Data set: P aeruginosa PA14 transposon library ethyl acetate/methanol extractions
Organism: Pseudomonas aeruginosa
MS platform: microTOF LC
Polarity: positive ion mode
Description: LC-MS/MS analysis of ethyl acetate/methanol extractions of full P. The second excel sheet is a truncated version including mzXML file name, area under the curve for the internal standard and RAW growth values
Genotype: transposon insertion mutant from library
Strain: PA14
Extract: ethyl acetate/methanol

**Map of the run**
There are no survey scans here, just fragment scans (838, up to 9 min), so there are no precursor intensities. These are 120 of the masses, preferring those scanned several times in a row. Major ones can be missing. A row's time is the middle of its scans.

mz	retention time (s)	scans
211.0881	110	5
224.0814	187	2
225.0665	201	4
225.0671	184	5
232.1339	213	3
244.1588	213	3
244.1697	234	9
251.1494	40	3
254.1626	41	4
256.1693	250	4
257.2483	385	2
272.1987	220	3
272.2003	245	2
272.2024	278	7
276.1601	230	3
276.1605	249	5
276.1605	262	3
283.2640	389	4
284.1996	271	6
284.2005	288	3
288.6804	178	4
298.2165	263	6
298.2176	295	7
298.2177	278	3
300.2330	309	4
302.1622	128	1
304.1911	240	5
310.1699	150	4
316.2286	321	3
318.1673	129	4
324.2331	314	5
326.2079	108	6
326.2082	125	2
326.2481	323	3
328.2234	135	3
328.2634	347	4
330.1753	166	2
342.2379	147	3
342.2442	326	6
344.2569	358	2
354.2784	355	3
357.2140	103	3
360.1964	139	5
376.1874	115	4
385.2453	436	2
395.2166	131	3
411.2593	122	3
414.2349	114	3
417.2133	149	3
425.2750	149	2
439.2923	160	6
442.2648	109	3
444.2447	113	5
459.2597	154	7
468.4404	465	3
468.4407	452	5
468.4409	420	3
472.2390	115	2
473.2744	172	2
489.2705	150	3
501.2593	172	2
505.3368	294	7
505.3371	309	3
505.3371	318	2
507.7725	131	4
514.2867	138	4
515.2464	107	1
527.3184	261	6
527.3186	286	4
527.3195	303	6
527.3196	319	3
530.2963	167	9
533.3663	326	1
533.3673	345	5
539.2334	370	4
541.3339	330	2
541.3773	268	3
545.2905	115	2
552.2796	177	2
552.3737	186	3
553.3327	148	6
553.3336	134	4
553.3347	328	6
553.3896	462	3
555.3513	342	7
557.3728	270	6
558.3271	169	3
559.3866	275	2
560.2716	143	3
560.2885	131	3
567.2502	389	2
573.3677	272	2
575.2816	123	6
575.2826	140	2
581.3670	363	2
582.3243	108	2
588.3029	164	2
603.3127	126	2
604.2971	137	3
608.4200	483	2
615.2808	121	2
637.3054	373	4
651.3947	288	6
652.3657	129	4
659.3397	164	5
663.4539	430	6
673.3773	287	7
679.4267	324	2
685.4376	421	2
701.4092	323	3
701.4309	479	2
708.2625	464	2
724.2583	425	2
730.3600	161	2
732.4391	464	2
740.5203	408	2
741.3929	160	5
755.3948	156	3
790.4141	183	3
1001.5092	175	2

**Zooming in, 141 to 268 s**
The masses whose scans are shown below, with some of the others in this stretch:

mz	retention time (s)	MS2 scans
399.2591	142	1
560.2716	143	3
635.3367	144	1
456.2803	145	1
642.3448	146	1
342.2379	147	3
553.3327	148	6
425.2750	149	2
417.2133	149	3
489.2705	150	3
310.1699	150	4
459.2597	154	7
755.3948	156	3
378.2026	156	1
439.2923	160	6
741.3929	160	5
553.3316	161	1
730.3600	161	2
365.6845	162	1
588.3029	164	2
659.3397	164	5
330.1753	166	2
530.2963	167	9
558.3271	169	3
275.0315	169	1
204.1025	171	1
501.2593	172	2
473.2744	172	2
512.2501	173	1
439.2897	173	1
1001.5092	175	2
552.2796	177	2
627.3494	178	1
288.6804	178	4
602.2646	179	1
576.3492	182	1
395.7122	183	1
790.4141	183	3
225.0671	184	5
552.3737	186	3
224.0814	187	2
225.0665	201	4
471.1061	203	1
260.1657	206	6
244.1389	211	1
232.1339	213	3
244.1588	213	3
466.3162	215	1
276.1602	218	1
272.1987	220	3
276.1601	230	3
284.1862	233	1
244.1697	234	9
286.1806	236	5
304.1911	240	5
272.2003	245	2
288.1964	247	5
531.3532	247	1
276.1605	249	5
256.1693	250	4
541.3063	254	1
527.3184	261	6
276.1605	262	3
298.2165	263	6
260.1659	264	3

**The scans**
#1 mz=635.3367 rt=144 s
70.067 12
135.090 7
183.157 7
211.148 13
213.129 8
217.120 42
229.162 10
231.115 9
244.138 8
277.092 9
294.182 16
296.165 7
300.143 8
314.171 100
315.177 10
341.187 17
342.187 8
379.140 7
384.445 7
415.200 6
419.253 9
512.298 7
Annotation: Ion formula probably C30H47N6O9+. This scan alone may not settle the call.
Assigned peaks:
- 512.298 C25H42N3O8+
- 314.171 C14H24N3O5+
- 296.165 C19H22NO2+
- 244.138 C9H18N5O3+
- 211.148 C16H19+
- 135.090 C8H11N2+

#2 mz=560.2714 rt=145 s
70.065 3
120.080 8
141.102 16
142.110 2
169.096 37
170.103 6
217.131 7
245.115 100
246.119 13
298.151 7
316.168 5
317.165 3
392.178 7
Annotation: [M+H]+ of C27H37N5O8; probably CC(N)C(=O)N1CCCC1C(=O)NC(Cc1ccccc1)C(=O)N1CCCC1C(=O)NC(CCC(=O)O)C(=O)O or a near isomer.
Assigned peaks:
- 170.103 C6H12N5O+
- 169.096 C8H13N2O2+
- 141.102 C7H13N2O+
- 120.080 C8H10N+

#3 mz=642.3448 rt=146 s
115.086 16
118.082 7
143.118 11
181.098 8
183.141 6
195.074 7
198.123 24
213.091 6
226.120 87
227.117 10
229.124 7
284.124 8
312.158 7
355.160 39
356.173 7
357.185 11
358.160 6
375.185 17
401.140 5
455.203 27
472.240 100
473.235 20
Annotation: Likely formula C28H47N7O10 ([M+H]+, ion C28H48N7O10+).
Assigned peaks:
- 356.173 C17H26NO7+
- 227.117 C14H15N2O+
- 226.120 C10H16N3O3+
- 213.091 C14H13O2+
- 198.123 C9H16N3O2+
- 181.098 C9H13N2O2+
- 143.118 C7H15N2O+
- 115.086 C5H11N2O+

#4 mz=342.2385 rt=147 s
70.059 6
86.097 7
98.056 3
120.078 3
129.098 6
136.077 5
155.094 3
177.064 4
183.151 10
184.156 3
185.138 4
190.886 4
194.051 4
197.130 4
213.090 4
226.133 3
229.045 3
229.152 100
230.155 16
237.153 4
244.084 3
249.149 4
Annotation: Tentatively diprotin A, CCC(C)C(N)C(=O)N1CCCC1C(=O)NC(C(=O)O)C(C)CC or a related isomer (C17H31N3O4, [M+H]+).
Assigned peaks:
- 229.152 C11H21N2O3+
- 136.077 C8H10NO+
- 86.097 C5H12N+
Structure candidates for C17H31N3O4 [M+H]+, most likely first:
- diprotin A, CCC(C)C(N)C(=O)N1CCCC1C(=O)NC(C(=O)O)C(C)CC: 0.32
- CCC(C)C(N)C(=O)N1CCC(C(=O)NC(C(=O)O)C(C)C)CC1: 0.10
- CC(C)CC(N)C(=O)N1CCC(C(=O)NC(C(=O)O)C(C)C)CC1: 0.04
- Ile-Pro-Leu, CCC(C)C(N)C(=O)N1CCCC1C(=O)NC(CC(C)C)C(=O)O: 0.04
- not listed: 0.50

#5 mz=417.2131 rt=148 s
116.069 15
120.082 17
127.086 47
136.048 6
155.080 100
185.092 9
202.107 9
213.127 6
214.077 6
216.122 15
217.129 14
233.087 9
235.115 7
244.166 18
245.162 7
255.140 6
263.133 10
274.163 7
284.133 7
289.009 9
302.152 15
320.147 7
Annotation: Ion formula probably C21H29N4O5+.
Assigned peaks:
- 320.147 C17H22NO5+ loss of C4H7N3
- 302.152 C16H20N3O3+
- 274.163 C13H24NO5+
- 263.133 C9H19N4O5+
- 255.140 C17H19O2+
- 244.166 C11H22N3O3+
- 233.087 C7H13N4O5+
- 217.129 C8H17N4O3+
- 216.122 C10H18NO4+
- 213.127 C15H17O+
- 202.107 C9H16NO4+
- 185.092 C8H13N2O3+
- 155.080 C7H11N2O2+
- 127.086 C6H11N2O+
- 120.082 C8H10N+
Structure candidates for C21H28N4O5 [M+H]+, most likely first:
- NC(Cc1ccccc1)C(=O)N1CCCC1C(=O)NCC(=O)N1CCCC1C(=O)O: 0.12
- NCC(=O)N1CCCC1C(=O)NC(Cc1ccccc1)C(=O)N1CCCC1C(=O)O (in silico): 0.05
- not listed: 0.83

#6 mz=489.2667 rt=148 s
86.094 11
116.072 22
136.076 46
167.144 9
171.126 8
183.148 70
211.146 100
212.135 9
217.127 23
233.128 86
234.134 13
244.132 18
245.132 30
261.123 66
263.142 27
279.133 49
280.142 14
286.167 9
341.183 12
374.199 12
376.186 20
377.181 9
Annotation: Tentatively CC(C)CC(N)C(=O)N1CCCC1C(=O)NC(Cc1ccc(O)cc1)C(=O)N1CCCC1C(=O)O or a related isomer (C25H36N4O6, [M+H]+).
Assigned peaks:
- 376.186 C19H26N3O5+
- 280.142 C17H18N3O+
- 261.123 C14H17N2O3+
- 245.132 C19H17+
- 234.134 C10H20NO5+
- 233.128 C13H17N2O2+
- 217.127 C8H17N4O3+
- 183.148 C10H19N2O+
- 167.144 C11H19O+
- 136.076 C8H10NO+
- 116.072 C5H10NO2+
Structure candidates for C25H36N4O6 [M+H]+, most likely first:
- CC(C)CC(N)C(=O)N1CCCC1C(=O)NC(Cc1ccc(O)cc1)C(=O)N1CCCC1C(=O)O: 0.31
- CCC(C)C(N)C(=O)N1CCCC1C(=O)NC(Cc1ccc(O)cc1)C(=O)N1CCCC1C(=O)O (in silico): 0.07
- not listed: 0.62

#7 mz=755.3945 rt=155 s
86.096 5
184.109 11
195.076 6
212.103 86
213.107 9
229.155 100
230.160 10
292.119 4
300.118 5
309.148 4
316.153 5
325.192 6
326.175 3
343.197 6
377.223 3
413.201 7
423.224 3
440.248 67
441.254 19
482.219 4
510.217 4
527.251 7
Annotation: Likely formula C33H54N8O12 ([M+H]+, ion C33H55N8O12+).
Assigned peaks:
- 229.155 C11H21N2O3+
- 212.103 C9H14N3O3+
- 184.109 C8H14N3O2+
- 86.096 C5H12N+

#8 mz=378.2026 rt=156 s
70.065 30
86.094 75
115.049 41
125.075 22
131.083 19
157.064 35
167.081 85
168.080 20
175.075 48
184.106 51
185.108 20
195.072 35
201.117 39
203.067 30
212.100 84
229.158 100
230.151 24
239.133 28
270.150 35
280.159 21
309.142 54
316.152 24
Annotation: Reads as magnesium adduct ion (MgC18H30N2O5+).

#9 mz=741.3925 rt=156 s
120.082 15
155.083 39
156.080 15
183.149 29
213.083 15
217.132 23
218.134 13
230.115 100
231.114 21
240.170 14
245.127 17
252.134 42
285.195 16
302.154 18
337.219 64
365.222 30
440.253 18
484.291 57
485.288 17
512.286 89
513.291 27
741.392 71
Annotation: Tentatively CCC(C)C(NC(=O)C1CCCN1C(=O)CNC(=O)C1CCCN1C(=O)C(N)Cc1ccccc1)C(=O)N1CCCC1C(=O)NC(CC(N)=O)C(=O)O or a related isomer (C36H52N8O9, [M+H]+).
Assigned peaks:
- 741.392 precursor
- 252.134 C12H18N3O3+
- 240.170 C12H22N3O2+
- 217.132 C13H17N2O+
- 183.149 C10H19N2O+
- 156.080 C11H10N+
- 155.083 C7H11N2O2+
- 120.082 C8H10N+

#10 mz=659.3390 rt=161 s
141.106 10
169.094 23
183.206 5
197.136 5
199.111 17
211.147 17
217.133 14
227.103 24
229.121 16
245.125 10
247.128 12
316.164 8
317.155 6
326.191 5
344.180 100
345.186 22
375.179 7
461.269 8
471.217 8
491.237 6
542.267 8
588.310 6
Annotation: Likely formula C32H46N6O9 ([M+H]+, ion C32H47N6O9+). Class: Carboxylic acids and derivatives. This scan alone may not settle the call.
Assigned peaks:
- 245.125 C9H17N4O4+
- 217.133 C13H17N2O+
- 211.147 C16H19+
- 199.111 C14H15O+
Structure candidates for C32H46N6O9 [M+H]+, most likely first:
- CC(N)C(=O)N1CCCC1C(=O)NC(Cc1ccccc1)C(=O)N1CCCC1C(=O)NC(CCC(=O)O)C(=O)NC(C(=O)O)C(C)C (in silico): 0.20
- not listed: 0.80

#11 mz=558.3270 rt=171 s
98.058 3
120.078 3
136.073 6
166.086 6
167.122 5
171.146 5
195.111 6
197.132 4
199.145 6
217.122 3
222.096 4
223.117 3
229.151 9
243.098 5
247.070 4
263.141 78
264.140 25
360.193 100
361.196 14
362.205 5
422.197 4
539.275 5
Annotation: [M+H]+ of C29H43N5O6; probably CC(C)C(N)C(=O)NC(C(=O)N1CCCC1C(=O)N1CCCC1C(=O)NC(Cc1ccccc1)C(=O)O)C(C)C or a near isomer. Class: Polypeptides.
Assigned peaks:
- 360.193 C19H26N3O4+
- 264.140 C18H18NO+
- 243.098 C10H15N2O5+
- 199.145 C10H19N2O2+
- 166.086 C9H12NO2+
- 136.073 C3H10N3O3+

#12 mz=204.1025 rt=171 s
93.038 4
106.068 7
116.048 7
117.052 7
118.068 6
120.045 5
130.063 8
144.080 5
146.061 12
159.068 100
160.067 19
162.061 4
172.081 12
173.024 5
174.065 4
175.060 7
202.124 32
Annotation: Ion formula probably C12H14NO2+.
Assigned peaks:
- 146.061 C9H8NO+ loss of C3H6O
- 144.080 C10H10N+ loss of C2H4O2
- 120.045 C7H6NO+ loss of C5H8O
- 116.048 C8H6N+ loss of C4H8O2
Structure candidates for C12H13NO2 [M+H]+, most likely first:
- 1-hydroxy-2-propylquinolin-4-one, CCCc1cc(=O)c2ccccc2n1O: 0.46
- not listed: 0.54

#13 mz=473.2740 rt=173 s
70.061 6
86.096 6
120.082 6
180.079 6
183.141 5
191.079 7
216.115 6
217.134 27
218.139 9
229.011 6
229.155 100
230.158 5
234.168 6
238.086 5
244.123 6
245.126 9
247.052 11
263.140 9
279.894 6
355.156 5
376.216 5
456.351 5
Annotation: Likely formula C25H36N4O5 ([M+H]+, ion C25H37N4O5+). Class: Polypeptides. This scan alone may not settle the call.
Assigned peaks:
- 355.156 C21H23O5+
- 238.086 C15H12NO2+
- 234.168 C11H24NO4+
- 229.155 C11H21N2O3+
- 217.134 C13H17N2O+
- 120.082 C8H10N+
- 86.096 C5H12N+
Structure candidates for C25H36N4O5 [M+H]+, most likely first:
- CCC(C)C(NC(=O)C1CCCN1C(=O)C(Cc1ccccc1)NC(=O)C1CCCN1)C(=O)O (in silico): 0.15
- CC(C)CC(NC(=O)C1CCCN1C(=O)C(Cc1ccccc1)NC(=O)C1CCCN1)C(=O)O (in silico): 0.03
- not listed: 0.82

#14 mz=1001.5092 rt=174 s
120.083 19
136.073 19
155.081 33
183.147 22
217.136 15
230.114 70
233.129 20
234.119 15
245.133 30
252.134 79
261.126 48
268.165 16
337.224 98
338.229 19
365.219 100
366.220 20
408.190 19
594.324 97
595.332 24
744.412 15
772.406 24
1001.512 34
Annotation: Tentatively CCC(C)C(NC(=O)C1CCCN1C(=O)CNC(=O)C1CCCN1C(=O)C(Cc1ccccc1)NC(=O)C1CCCN1C(=O)C(N)Cc1ccc(O)cc1)C(=O)N1CCCC1C(=O)NC(CC(N)=O)C(=O)O or a related isomer (C50H68N10O12, [M+H]+).
Assigned peaks:
- 1001.512 precursor
- 233.129 C13H17N2O2+
- 155.081 C7H11N2O2+
- 120.083 C8H10N+
Structure candidates for C50H68N10O12 [M+H]+, most likely first:
- CCC(C)C(NC(=O)C1CCCN1C(=O)CNC(=O)C1CCCN1C(=O)C(Cc1ccccc1)NC(=O)C1CCCN1C(=O)C(N)Cc1ccc(O)cc1)C(=O)N1CCCC1C(=O)NC(CC(N)=O)C(=O)O: 0.38
- not listed: 0.62

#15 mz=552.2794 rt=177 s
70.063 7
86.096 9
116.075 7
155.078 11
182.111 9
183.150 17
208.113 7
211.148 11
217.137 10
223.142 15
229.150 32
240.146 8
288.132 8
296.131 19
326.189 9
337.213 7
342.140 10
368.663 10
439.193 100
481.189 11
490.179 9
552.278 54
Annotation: Tentatively CCC(C)C(NC(=O)C1CCCN1C(=O)CNC(=O)C1CCCN1C(=O)C(N)Cc1ccccc1)C(=O)O or a related isomer (C27H39N5O6, [M+Na]+). This ion alone may not settle the call.
Assigned peaks:
- 552.278 precursor
- 229.150 C9H22N2NaO3+
- 208.113 C15H14N+
- 183.150 C10H19N2O+
- 182.111 C5H16N3O4+
- 86.096 C5H12N+
- 70.063 C4H8N+

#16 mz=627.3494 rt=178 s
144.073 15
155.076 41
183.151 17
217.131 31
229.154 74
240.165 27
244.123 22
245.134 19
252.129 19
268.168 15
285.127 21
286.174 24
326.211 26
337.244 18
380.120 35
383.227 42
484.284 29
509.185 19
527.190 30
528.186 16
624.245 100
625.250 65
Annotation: Likely formula C32H46N6O7 ([M+H]+, ion C32H47N6O7+).
Assigned peaks:
- 484.284 C27H38N3O5+
- 337.244 C14H33N4O5+
- 285.127 C21H17O+
- 252.129 C7H18N5O5+
- 244.123 C5H18N5O6+
- 240.165 C7H22N5O4+
- 229.154 C11H21N2O3+
- 183.151 C10H19N2O+
Structure candidates for C32H46N6O7 [M+H]+, most likely first:
- Isoleucine, L-prolyl-phenylalanyl-prolylglycyl-prolyl-, CCC(C)C(NC(=O)C1CCCN1C(=O)CNC(=O)C1CCCN1C(=O)C(Cc1ccccc1)NC(=O)C1CCCN1)C(=O)O: 0.40
- not listed: 0.60

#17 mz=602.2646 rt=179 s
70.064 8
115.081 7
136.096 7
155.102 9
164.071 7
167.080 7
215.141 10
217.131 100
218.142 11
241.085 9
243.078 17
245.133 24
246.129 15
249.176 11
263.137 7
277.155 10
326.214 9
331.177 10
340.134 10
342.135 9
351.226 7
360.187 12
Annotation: Likely formula C29H39N5O7S ([M+H]+, ion C29H40N5O7S+). This scan alone may not settle the call.
Assigned peaks:
- 249.176 C10H25N4OS+
- 217.131 C8H17N4O3+
- 164.071 C9H10NO2+
- 136.096 C5H14NO3+
- 70.064 C4H8N+
Structure candidates for C29H39N5O7S [M+H]+, most likely first:
- CSCCC(NC(=O)C1CCC(=O)N1)C(=O)N1CCCC1C(=O)NC(Cc1ccccc1)C(=O)N1CCCC1C(=O)O (in silico): 0.18
- not listed: 0.82

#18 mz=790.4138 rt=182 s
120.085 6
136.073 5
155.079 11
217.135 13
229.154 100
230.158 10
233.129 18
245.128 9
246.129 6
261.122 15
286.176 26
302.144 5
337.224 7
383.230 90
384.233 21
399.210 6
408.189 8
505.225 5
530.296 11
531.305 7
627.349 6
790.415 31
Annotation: [M+H]+ of C41H55N7O9; probably CCC(C)C(NC(=O)C1CCCN1C(=O)CNC(=O)C1CCCN1C(=O)C(Cc1ccccc1)NC(=O)C1CCCN1C(=O)C(N)Cc1ccc(O)cc1)C(=O)O or a near isomer.
Assigned peaks:
- 790.415 precursor
- 245.128 C14H17N2O2+
- 233.129 C13H17N2O2+
- 229.154 C11H21N2O3+
- 217.135 C13H17N2O+

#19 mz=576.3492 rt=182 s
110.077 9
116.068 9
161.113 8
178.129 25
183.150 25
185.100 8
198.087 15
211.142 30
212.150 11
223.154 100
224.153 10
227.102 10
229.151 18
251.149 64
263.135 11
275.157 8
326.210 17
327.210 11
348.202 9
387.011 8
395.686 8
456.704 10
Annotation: Likely formula C28H45N7O6 ([M+H]+, ion C28H46N7O6+). This scan alone may not settle the call.
Assigned peaks:
- 263.135 C9H19N4O5+
- 224.153 C10H18N5O+
- 212.150 C9H18N5O+
- 198.087 C8H12N3O3+
- 183.150 C10H19N2O+
- 178.129 C5H16N5O2+

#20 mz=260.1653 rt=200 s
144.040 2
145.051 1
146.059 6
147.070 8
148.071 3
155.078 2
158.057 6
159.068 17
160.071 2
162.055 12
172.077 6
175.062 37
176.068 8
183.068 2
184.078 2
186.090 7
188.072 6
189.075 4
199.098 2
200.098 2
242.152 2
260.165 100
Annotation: Reads as calcium adduct ion (CaC15H26N+).

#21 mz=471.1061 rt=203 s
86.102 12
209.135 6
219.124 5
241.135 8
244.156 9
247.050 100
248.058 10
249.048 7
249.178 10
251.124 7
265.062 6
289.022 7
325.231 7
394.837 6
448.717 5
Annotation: The ion is C26H16N4NaO4+. This scan alone may not settle the call.

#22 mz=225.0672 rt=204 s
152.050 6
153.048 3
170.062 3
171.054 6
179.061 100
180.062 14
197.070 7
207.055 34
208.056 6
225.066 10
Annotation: C13H8N2O2, seen as [M+H]+; assigned to phenazine-1-carboxylic acid, O=C(O)c1cccc2nc3ccccc3nc12. Class: Diazanaphthalenes.
Assigned peaks:
- 225.066 precursor
- 207.055 C13H7N2O+ loss of H2O
- 197.070 C12H9N2O+ loss of CO
- 179.061 C12H7N2+ loss of CH2O2
- 171.054 C10H7N2O+ loss of C3H2O
- 152.050 C11H6N+ loss of C2H3NO2
Structure candidates for C13H8N2O2 [M+H]+, most likely first:
- phenazine-1-carboxylic acid, O=C(O)c1cccc2nc3ccccc3nc12: 0.95
- not listed: 0.05

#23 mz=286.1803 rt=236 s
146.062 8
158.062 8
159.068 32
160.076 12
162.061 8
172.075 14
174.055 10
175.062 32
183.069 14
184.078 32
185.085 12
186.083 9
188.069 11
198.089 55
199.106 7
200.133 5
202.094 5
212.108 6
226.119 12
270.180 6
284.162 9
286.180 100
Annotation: [M+H]+ of C18H23NO2; best candidate, uncertain: 1-hydroxy-2-(non-1-en-1-yl)quinolin-4-one, CCCCCCCC=Cc1cc(=O)c2ccccc2n1O. Class: Quinolines and derivatives.
Assigned peaks:
- 286.180 precursor
- 212.108 C14H14NO+ loss of C4H10O
- 198.089 C13H12NO+ loss of C5H12O
- 188.069 C11H10NO2+ loss of C7H14
- 184.078 C12H10NO+
- 174.055 C10H8NO2+
- 172.075 C11H10NO+
- 160.076 C10H10NO+
- 158.062 C10H8NO+
Structure candidates for C18H23NO2 [M+H]+, most likely first:
- 1-hydroxy-2-(non-1-en-1-yl)quinolin-4-one, CCCCCCCC=Cc1cc(=O)c2ccccc2n1O: 0.54
- CCCCCC=CCc1c(C)c(O)c2ccccc2[n+]1[O-]: 0.09
- not listed: 0.37

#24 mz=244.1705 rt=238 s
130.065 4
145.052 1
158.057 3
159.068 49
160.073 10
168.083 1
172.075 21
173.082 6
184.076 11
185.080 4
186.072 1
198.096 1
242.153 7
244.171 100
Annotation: Likely HHQ, CCCCCCCc1cc(=O)c2ccccc2[nH]1 (C16H21NO, [M+H]+). Class: Quinolines and derivatives. This scan alone may not settle the call.
Assigned peaks:
- 244.171 precursor
- 172.075 C11H10NO+ (piece *CCc1cc(=O)c2ccccc2[nH]1)
- 130.065 C9H8N+
Structure candidates for C16H21NO [M+H]+, most likely first:
- HHQ, CCCCCCCc1cc(=O)c2ccccc2[nH]1: 0.89
- not listed: 0.11

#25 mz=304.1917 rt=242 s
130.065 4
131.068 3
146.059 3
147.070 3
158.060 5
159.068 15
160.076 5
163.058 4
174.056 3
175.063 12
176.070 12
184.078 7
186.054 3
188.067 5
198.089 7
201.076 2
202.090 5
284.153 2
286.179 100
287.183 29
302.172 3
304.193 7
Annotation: Ion formula probably C18H26NO3+.
Assigned peaks:
- 304.193 precursor
- 286.179 C18H24NO2+ loss of H2O
- 176.070 C10H10NO2+
- 160.076 C10H10NO+
- 158.060 C10H8NO+

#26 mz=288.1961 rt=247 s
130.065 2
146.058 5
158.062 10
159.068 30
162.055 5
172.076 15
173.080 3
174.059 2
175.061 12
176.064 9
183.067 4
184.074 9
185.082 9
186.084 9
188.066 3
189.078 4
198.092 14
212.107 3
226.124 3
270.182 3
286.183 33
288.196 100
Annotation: The ion is C18H26NO2+.
Assigned peaks:
- 288.196 precursor
- 270.182 C18H24NO+ loss of H2O
- 226.124 C15H16NO+
- 172.076 C11H10NO+
- 162.055 C9H8NO2+
- 158.062 C10H8NO+
- 130.065 C9H8N+

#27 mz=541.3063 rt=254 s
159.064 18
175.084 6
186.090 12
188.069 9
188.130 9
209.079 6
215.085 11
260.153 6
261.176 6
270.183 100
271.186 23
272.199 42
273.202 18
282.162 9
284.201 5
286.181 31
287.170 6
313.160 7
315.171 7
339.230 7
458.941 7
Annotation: Tentatively 2-heptyl-3-hydroxy-4(1H)-Quinolone, CCCCCCCc1nc2ccccc2c(O)c1O or a related isomer (C16H21NO2, [2M+Na]+). This ion alone may not settle the call.
Assigned peaks:
- 287.170 C15H24N2NaO2+
- 175.084 C8H12N2NaO+

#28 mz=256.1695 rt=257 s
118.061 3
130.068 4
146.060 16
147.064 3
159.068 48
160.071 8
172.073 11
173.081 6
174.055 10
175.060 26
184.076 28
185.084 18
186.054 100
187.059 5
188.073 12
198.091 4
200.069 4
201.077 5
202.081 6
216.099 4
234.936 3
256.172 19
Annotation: Reads as calcium adduct ion (CaC13H28O2+).

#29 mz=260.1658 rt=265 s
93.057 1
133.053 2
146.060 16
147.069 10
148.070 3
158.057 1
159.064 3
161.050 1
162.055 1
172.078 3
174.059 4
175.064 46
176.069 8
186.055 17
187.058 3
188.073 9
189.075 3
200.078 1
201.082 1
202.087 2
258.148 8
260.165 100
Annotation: Likely formula C16H21NO2 ([M+H]+, ion C16H22NO2+).
Assigned peaks:
- 260.165 precursor
- 202.087 C12H12NO2+ loss of C4H10
- 188.073 C11H10NO2+ loss of C5H12
- 146.060 C9H8NO+
Structure candidates for C16H21NO2 [M+H]+, most likely first:
- 2-heptyl-3-hydroxy-4(1H)-Quinolone, CCCCCCCc1nc2ccccc2c(O)c1O: 0.38
- not listed: 0.62

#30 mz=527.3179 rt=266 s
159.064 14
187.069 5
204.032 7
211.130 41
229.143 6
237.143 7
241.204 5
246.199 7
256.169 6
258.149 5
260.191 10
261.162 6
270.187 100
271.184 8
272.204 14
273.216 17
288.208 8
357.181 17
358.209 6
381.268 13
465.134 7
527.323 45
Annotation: Ion formula probably C26H48NaO9+. This scan alone may not settle the call. Much of the strong signal is not assigned to this ion.

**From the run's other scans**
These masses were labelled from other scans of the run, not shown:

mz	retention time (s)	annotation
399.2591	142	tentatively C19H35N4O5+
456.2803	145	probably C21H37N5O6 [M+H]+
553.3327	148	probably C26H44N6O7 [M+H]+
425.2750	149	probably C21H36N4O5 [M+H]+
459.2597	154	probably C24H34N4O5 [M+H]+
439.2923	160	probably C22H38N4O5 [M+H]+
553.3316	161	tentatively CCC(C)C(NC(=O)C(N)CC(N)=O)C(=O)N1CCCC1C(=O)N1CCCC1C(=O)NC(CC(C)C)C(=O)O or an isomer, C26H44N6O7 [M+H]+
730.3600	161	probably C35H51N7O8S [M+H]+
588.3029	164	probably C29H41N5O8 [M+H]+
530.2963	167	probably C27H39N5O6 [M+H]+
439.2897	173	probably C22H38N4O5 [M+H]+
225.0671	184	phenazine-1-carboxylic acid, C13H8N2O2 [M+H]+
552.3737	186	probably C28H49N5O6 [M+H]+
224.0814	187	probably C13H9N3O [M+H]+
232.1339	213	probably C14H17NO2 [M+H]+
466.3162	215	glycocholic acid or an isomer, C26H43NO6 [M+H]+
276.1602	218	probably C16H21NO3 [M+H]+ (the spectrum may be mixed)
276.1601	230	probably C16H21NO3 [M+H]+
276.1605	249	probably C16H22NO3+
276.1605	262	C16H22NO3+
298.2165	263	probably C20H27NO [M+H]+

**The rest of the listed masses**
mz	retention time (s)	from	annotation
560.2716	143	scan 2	likely CC(N)C(=O)N1CCCC1C(=O)NC(Cc1ccccc1)C(=O)N1CCCC1C(=O)NC(CCC(=O)O)C(=O)O or an isomer, C27H37N5O8 [M+H]+
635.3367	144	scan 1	tentatively C30H47N6O9+
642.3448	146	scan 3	probably C28H47N7O10 [M+H]+
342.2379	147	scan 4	tentatively diprotin A or an isomer, C17H31N3O4 [M+H]+
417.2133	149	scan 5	tentatively C21H29N4O5+
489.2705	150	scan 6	tentatively CC(C)CC(N)C(=O)N1CCCC1C(=O)NC(Cc1ccc(O)cc1)C(=O)N1CCCC1C(=O)O or an isomer, C25H36N4O6 [M+H]+
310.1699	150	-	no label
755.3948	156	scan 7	probably C33H54N8O12 [M+H]+
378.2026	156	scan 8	probably a magnesium adduct ion
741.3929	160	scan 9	tentatively CCC(C)C(NC(=O)C1CCCN1C(=O)CNC(=O)C1CCCN1C(=O)C(N)Cc1ccccc1)C(=O)N1CCCC1C(=O)NC(CC(N)=O)C(=O)O or an isomer, C36H52N8O9 [M+H]+
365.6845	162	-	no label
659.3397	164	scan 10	probably C32H46N6O9 [M+H]+
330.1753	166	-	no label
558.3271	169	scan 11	likely CC(C)C(N)C(=O)NC(C(=O)N1CCCC1C(=O)N1CCCC1C(=O)NC(Cc1ccccc1)C(=O)O)C(C)C or an isomer, C29H43N5O6 [M+H]+
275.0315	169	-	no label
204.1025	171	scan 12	tentatively C12H14NO2+
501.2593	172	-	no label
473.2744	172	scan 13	probably C25H36N4O5 [M+H]+
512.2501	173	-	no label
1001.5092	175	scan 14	tentatively CCC(C)C(NC(=O)C1CCCN1C(=O)CNC(=O)C1CCCN1C(=O)C(Cc1ccccc1)NC(=O)C1CCCN1C(=O)C(N)Cc1ccc(O)cc1)C(=O)N1CCCC1C(=O)NC(CC(N)=O)C(=O)O or an isomer, C50H68N10O12 [M+H]+
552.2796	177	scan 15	tentatively CCC(C)C(NC(=O)C1CCCN1C(=O)CNC(=O)C1CCCN1C(=O)C(N)Cc1ccccc1)C(=O)O or an isomer, C27H39N5O6 [M+Na]+
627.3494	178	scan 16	probably C32H46N6O7 [M+H]+
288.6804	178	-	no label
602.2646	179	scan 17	probably C29H39N5O7S [M+H]+
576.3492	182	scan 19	probably C28H45N7O6 [M+H]+
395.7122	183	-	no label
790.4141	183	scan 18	likely CCC(C)C(NC(=O)C1CCCN1C(=O)CNC(=O)C1CCCN1C(=O)C(Cc1ccccc1)NC(=O)C1CCCN1C(=O)C(N)Cc1ccc(O)cc1)C(=O)O or an isomer, C41H55N7O9 [M+H]+
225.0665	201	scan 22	phenazine-1-carboxylic acid, C13H8N2O2 [M+H]+
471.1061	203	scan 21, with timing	probably [2M+Na]+ of the molecule that gives 225.0665 (phenazine-1-carboxylic acid)
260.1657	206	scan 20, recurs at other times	probably a calcium adduct ion (perhaps background, or a peak's tail)
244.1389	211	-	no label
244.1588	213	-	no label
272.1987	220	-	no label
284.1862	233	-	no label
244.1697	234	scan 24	likely HHQ, C16H21NO [M+H]+
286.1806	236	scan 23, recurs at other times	tentatively 1-hydroxy-2-(non-1-en-1-yl)quinolin-4-one, C18H23NO2 [M+H]+ (perhaps background, or a peak's tail)
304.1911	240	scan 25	tentatively C18H26NO3+
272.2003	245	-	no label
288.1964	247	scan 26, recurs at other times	C18H26NO2+ (perhaps background, or a peak's tail)
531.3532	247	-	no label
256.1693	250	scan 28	probably a calcium adduct ion
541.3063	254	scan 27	tentatively 2-heptyl-3-hydroxy-4(1H)-Quinolone or an isomer, C16H21NO2 [2M+Na]+
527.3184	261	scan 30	tentatively C26H48NaO9+ (the spectrum may be mixed)
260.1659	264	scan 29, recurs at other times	probably C16H21NO2 [M+H]+ (perhaps background, or a peak's tail)

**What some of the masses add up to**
- At 201 s, 2 masses probably come from one molecule, phenazine-1-carboxylic acid (C13H8N2O2): 225.0665 [M+H]+ and 471.1061 [2M+Na]+.